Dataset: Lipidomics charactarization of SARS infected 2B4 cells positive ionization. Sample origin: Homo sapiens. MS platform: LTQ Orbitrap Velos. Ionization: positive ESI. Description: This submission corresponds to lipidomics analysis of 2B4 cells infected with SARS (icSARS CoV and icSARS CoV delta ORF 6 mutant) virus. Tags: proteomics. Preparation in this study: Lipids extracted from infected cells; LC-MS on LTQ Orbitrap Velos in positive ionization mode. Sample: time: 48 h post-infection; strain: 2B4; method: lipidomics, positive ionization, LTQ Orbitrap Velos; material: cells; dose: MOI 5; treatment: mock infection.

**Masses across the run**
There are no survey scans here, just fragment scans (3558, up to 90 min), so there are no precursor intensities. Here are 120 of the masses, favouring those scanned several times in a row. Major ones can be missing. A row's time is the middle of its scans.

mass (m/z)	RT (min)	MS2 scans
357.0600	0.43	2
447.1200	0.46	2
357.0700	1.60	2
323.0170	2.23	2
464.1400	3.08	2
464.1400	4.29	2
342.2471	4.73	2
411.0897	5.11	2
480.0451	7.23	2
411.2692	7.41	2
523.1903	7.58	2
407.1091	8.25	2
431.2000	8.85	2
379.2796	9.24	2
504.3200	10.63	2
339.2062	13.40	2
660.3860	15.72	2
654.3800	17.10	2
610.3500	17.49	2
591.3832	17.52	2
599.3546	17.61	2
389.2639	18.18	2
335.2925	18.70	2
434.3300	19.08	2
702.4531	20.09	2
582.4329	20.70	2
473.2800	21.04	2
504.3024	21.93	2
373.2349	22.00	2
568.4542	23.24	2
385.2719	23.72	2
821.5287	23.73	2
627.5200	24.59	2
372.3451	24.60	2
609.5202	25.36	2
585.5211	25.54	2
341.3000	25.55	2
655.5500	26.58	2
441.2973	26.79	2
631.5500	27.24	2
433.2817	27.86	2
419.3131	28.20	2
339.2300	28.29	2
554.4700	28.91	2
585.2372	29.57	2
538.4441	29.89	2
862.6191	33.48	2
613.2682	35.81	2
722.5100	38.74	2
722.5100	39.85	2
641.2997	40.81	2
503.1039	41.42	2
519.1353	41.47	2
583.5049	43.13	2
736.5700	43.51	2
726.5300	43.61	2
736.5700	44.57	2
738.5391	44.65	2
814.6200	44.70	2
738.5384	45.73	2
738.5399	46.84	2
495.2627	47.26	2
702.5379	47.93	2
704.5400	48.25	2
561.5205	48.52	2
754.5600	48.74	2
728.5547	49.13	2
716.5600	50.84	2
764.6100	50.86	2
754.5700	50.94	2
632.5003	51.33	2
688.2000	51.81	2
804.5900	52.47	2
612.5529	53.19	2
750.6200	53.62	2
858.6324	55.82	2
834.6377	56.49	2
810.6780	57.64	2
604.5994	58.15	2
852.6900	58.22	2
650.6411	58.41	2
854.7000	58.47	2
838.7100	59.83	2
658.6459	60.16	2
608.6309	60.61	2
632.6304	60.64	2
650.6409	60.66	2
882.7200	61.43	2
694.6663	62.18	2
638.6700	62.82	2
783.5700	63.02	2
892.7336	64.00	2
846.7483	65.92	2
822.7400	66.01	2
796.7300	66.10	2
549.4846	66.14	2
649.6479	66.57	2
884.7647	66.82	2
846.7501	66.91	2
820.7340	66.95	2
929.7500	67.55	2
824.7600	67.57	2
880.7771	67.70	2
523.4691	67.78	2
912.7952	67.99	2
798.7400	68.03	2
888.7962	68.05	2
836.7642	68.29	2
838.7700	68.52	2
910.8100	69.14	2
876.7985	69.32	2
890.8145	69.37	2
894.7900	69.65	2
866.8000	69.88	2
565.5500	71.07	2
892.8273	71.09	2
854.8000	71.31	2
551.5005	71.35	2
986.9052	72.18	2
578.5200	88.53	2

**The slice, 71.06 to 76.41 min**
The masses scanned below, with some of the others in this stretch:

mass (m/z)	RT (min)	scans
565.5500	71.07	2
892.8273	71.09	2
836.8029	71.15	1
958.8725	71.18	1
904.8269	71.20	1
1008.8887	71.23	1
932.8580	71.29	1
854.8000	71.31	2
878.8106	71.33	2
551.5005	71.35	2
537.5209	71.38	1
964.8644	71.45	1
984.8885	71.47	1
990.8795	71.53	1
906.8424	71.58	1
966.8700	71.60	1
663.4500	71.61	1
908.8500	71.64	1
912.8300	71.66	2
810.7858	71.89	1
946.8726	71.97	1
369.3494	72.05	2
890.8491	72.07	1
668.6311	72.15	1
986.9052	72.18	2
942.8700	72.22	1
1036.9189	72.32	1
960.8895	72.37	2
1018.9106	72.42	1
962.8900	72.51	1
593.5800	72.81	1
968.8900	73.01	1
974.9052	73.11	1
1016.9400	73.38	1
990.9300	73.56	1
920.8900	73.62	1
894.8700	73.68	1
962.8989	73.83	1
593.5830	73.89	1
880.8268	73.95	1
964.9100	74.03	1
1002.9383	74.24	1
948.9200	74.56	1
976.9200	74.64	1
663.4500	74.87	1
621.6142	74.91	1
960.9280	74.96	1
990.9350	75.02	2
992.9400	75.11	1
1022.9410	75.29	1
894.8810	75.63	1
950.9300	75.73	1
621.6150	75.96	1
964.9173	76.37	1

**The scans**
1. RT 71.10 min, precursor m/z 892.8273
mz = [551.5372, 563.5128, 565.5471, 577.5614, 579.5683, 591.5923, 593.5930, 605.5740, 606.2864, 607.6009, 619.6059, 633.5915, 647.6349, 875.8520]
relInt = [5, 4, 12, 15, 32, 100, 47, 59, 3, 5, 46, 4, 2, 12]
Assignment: Tentative composition C56H110NO6+. A better scan would help confirm this.

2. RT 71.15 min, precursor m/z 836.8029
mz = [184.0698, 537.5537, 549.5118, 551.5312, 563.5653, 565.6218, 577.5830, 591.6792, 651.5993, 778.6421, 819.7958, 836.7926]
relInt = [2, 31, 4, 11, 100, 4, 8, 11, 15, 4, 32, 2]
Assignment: Tentative composition C53H106NO5+. A better scan would help confirm this.

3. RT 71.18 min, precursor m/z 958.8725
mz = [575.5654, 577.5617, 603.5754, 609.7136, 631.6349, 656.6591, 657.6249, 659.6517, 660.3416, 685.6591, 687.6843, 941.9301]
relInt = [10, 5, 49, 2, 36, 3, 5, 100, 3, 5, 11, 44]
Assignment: The ion is C61H116NO6+. A better scan would help confirm this.

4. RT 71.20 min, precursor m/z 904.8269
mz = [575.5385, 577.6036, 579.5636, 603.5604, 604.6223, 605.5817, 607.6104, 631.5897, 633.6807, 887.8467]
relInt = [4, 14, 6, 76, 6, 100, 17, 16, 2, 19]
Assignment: The ion is C57H110NO6+. A better scan would help confirm this.

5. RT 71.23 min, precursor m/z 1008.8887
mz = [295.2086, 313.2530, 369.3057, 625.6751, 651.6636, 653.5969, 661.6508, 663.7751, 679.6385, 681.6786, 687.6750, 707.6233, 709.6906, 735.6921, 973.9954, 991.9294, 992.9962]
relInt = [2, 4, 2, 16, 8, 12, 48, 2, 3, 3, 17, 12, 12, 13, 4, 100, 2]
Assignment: Tentative composition C65H118NO6+.

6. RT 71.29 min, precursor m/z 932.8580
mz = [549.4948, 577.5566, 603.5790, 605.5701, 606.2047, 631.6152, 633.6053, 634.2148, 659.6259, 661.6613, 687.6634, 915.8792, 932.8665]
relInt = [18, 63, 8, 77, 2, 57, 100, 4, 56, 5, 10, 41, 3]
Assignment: The ion is C59H114NO6+. A better scan would help confirm this.

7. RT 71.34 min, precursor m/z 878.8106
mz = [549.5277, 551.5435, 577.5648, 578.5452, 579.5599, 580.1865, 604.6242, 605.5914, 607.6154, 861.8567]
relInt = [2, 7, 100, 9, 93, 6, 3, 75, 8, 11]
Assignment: Tentative composition C55H108NO6+. A better scan would help confirm this.

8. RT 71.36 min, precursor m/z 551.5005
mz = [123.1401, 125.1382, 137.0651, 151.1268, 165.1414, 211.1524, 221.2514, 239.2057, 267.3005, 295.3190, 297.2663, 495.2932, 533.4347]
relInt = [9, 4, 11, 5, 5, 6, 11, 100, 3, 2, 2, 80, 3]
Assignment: The ion is C35H67O4+. A better scan would help confirm this.

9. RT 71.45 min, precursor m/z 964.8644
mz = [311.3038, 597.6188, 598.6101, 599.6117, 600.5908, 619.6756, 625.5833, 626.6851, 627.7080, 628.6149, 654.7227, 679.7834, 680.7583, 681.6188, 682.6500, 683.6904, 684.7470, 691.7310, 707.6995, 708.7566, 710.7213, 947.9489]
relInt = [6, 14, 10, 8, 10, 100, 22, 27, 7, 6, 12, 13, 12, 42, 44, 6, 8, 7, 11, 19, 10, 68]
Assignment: Tentative composition C63H114NO5+.

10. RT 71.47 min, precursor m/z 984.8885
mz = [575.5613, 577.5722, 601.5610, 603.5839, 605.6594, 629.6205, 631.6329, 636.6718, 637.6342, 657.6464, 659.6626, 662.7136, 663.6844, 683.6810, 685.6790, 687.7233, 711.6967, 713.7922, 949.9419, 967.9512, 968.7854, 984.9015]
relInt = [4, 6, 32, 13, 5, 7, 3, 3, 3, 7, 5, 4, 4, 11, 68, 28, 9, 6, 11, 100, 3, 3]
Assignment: Tentative composition C63H118NO6+.

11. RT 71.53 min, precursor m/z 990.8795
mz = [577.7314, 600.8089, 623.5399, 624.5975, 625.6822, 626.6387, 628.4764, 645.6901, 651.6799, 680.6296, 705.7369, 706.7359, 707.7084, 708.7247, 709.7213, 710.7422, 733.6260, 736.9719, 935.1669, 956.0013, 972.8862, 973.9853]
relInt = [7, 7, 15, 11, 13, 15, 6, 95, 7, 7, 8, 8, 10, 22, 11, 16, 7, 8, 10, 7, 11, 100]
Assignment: Tentative composition C65H116NO5+. This ion alone may not settle the call.

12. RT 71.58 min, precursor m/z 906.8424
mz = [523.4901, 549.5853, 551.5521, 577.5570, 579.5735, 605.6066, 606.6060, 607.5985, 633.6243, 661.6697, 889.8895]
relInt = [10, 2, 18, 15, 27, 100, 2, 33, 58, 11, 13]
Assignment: Tentative composition C57H112NO6+. A better scan would help confirm this. (p = 0.73).
Peaks:
607.5985 C40H79O3+

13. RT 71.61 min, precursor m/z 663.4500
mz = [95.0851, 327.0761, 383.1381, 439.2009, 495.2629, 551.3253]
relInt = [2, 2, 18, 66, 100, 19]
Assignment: [M+H]+ of C42H63O4P; probably Tris(2,4-di-tert-butylphenyl)phosphate, CC(C)(C)c1ccc(OP(=O)(Oc2ccc(C(C)(C)C)cc2C(C)(C)C)Oc2ccc(C(C)(C)C)cc2C(C)(C)C)c(C(C)(C)C)c1 or a near isomer. (p = 0.83). Likely class: Organic phosphoric acids and derivatives.
Candidates for C42H63O4P [M+H]+, with the chance of each:
Tris(2,4-di-tert-butylphenyl)phosphate, CC(C)(C)c1ccc(OP(=O)(Oc2ccc(C(C)(C)C)cc2C(C)(C)C)Oc2ccc(C(C)(C)C)cc2C(C)(C)C)c(C(C)(C)C)c1 (0.43)
tris(3,5-ditert-butylphenyl) phosphate, CC(C)(C)c1cc(OP(=O)(Oc2cc(C(C)(C)C)cc(C(C)(C)C)c2)Oc2cc(C(C)(C)C)cc(C(C)(C)C)c2)cc(C(C)(C)C)c1 (0.03)
something else (0.54)
Peaks:
383.1381 C22H24O4P+
439.2009 C26H32O4P+
495.2629 C30H40O4P+ (C12H24 lost)
551.3253 C34H48O4P+ (C8H16 lost)

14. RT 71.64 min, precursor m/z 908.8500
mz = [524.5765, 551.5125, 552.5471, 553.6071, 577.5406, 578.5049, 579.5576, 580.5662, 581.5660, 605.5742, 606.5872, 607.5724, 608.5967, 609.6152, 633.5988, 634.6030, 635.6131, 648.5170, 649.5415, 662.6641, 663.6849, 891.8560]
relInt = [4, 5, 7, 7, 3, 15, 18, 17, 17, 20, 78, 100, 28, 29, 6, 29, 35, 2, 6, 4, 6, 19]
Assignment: Tentative composition C57H112NO6+. What was isolated is the M+2 isotope of that ion.

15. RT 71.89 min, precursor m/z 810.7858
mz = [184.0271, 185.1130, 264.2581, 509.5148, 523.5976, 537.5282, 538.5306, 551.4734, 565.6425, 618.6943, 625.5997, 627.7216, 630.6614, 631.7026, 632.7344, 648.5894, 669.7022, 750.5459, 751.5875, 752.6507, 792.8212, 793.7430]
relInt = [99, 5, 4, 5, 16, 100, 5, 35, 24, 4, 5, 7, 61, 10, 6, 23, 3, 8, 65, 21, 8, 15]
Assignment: Tentative composition C51H104NO5+. A better scan would help confirm this. Much of the strong signal is not assigned to this ion.

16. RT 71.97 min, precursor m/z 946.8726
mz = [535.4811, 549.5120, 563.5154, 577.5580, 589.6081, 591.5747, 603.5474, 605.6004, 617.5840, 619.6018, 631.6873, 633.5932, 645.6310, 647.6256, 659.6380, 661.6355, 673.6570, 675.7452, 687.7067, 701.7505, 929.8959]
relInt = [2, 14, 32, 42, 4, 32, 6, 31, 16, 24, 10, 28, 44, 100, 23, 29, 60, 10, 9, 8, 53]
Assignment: Tentative composition C60H116NO6+.

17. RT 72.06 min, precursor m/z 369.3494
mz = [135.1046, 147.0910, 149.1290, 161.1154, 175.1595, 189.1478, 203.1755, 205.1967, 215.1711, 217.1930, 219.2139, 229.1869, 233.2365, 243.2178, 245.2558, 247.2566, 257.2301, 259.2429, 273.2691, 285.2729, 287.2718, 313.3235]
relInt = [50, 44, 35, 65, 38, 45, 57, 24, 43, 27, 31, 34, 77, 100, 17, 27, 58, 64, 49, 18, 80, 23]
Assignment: The ion is C27H45+. A better scan would help confirm this. Much of the strong signal is not assigned to this ion.

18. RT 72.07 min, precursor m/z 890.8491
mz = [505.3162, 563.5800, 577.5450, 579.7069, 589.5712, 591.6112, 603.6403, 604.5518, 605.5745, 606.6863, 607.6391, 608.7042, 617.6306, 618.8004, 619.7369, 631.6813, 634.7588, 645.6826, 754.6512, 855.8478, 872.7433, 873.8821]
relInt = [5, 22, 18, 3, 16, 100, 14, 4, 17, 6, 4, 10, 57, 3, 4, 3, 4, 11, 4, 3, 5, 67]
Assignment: Tentative composition C57H112NO5+. A better scan would help confirm this.

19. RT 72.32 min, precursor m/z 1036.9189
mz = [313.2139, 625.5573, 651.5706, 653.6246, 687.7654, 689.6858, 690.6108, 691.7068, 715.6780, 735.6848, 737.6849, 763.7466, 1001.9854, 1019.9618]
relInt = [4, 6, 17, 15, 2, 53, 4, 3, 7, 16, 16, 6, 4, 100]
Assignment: Tentative composition C67H122NO6+. A better scan would help confirm this.

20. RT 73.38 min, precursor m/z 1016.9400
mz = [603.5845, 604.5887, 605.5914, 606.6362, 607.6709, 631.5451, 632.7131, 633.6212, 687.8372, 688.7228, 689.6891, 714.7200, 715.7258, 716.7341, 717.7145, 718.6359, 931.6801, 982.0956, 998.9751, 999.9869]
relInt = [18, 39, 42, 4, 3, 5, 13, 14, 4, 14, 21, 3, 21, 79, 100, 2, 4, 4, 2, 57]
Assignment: Tentative composition C65H124NO6+. What was isolated is the M+2 isotope of that ion.

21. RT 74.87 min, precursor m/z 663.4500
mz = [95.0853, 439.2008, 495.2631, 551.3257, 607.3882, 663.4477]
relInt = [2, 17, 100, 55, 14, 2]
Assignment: [M+H]+ of C42H63O4P; probably Tris(2,4-di-tert-butylphenyl)phosphate, CC(C)(C)c1ccc(OP(=O)(Oc2ccc(C(C)(C)C)cc2C(C)(C)C)Oc2ccc(C(C)(C)C)cc2C(C)(C)C)c(C(C)(C)C)c1 or a near isomer. (p = 0.75). Likely class: Organic phosphoric acids and derivatives.
Candidates for C42H63O4P [M+H]+, with the chance of each:
Tris(2,4-di-tert-butylphenyl)phosphate, CC(C)(C)c1ccc(OP(=O)(Oc2ccc(C(C)(C)C)cc2C(C)(C)C)Oc2ccc(C(C)(C)C)cc2C(C)(C)C)c(C(C)(C)C)c1 (0.43)
tris(3,5-ditert-butylphenyl) phosphate, CC(C)(C)c1cc(OP(=O)(Oc2cc(C(C)(C)C)cc(C(C)(C)C)c2)Oc2cc(C(C)(C)C)cc(C(C)(C)C)c2)cc(C(C)(C)C)c1 (0.04)
something else (0.53)
Peaks:
439.2008 C26H32O4P+
495.2631 C30H40O4P+ (C12H24 lost)
551.3257 C34H48O4P+ (C8H16 lost)
607.3882 C38H56O4P+ (C4H8 lost)
663.4477 C42H64O4P+ (precursor)

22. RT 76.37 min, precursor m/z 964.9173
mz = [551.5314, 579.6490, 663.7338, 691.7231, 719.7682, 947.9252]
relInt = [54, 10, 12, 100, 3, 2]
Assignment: Tentative composition C61H122NO6+. A better scan would help confirm this.

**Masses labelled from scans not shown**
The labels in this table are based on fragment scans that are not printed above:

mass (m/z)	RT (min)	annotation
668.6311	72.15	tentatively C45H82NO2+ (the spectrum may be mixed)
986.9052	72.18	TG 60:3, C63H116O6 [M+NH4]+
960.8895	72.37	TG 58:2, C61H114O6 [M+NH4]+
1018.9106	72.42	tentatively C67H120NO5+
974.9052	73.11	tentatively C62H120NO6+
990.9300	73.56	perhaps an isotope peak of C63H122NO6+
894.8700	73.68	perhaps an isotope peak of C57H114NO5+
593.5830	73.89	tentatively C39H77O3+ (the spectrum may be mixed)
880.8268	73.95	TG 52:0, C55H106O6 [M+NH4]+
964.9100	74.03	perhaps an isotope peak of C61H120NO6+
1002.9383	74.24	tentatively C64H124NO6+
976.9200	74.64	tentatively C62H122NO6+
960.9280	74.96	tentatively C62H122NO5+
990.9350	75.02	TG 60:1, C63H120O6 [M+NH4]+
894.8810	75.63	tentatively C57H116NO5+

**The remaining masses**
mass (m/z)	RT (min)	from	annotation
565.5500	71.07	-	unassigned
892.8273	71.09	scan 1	tentatively C56H110NO6+
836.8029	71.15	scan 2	tentatively C53H106NO5+
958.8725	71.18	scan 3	probably C61H116NO6+
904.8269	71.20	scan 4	probably C57H110NO6+
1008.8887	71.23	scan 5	tentatively C65H118NO6+
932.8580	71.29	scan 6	probably C59H114NO6+
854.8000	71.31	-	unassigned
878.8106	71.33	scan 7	tentatively C55H108NO6+
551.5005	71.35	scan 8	probably C35H67O4+
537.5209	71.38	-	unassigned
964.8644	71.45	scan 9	tentatively C63H114NO5+
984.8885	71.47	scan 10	tentatively C63H118NO6+
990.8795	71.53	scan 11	tentatively C65H116NO5+
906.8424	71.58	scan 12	tentatively C57H112NO6+
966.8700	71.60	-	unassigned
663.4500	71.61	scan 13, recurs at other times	likely Tris(2,4-di-tert-butylphenyl)phosphate or an isomer, C42H63O4P [M+H]+, usually a lab contaminant (perhaps background, or a peak's tail)
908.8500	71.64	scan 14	perhaps an isotope peak of C57H112NO6+
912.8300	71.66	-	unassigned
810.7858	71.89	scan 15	tentatively C51H104NO5+ (the spectrum may be mixed)
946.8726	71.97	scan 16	tentatively C60H116NO6+
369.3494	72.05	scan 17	probably C27H45+ (the spectrum may be mixed)
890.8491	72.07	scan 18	tentatively C57H112NO5+
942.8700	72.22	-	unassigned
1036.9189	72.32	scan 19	tentatively C67H122NO6+
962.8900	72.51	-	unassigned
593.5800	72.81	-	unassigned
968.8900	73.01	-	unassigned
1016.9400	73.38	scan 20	perhaps an isotope peak of C65H124NO6+
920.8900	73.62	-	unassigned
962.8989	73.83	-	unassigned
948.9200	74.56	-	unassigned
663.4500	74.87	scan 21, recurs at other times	likely Tris(2,4-di-tert-butylphenyl)phosphate or an isomer, C42H63O4P [M+H]+, usually a lab contaminant (perhaps background, or a peak's tail)
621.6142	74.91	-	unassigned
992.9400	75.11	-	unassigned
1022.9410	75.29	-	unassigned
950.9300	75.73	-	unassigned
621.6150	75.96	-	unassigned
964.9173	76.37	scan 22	tentatively C61H122NO6+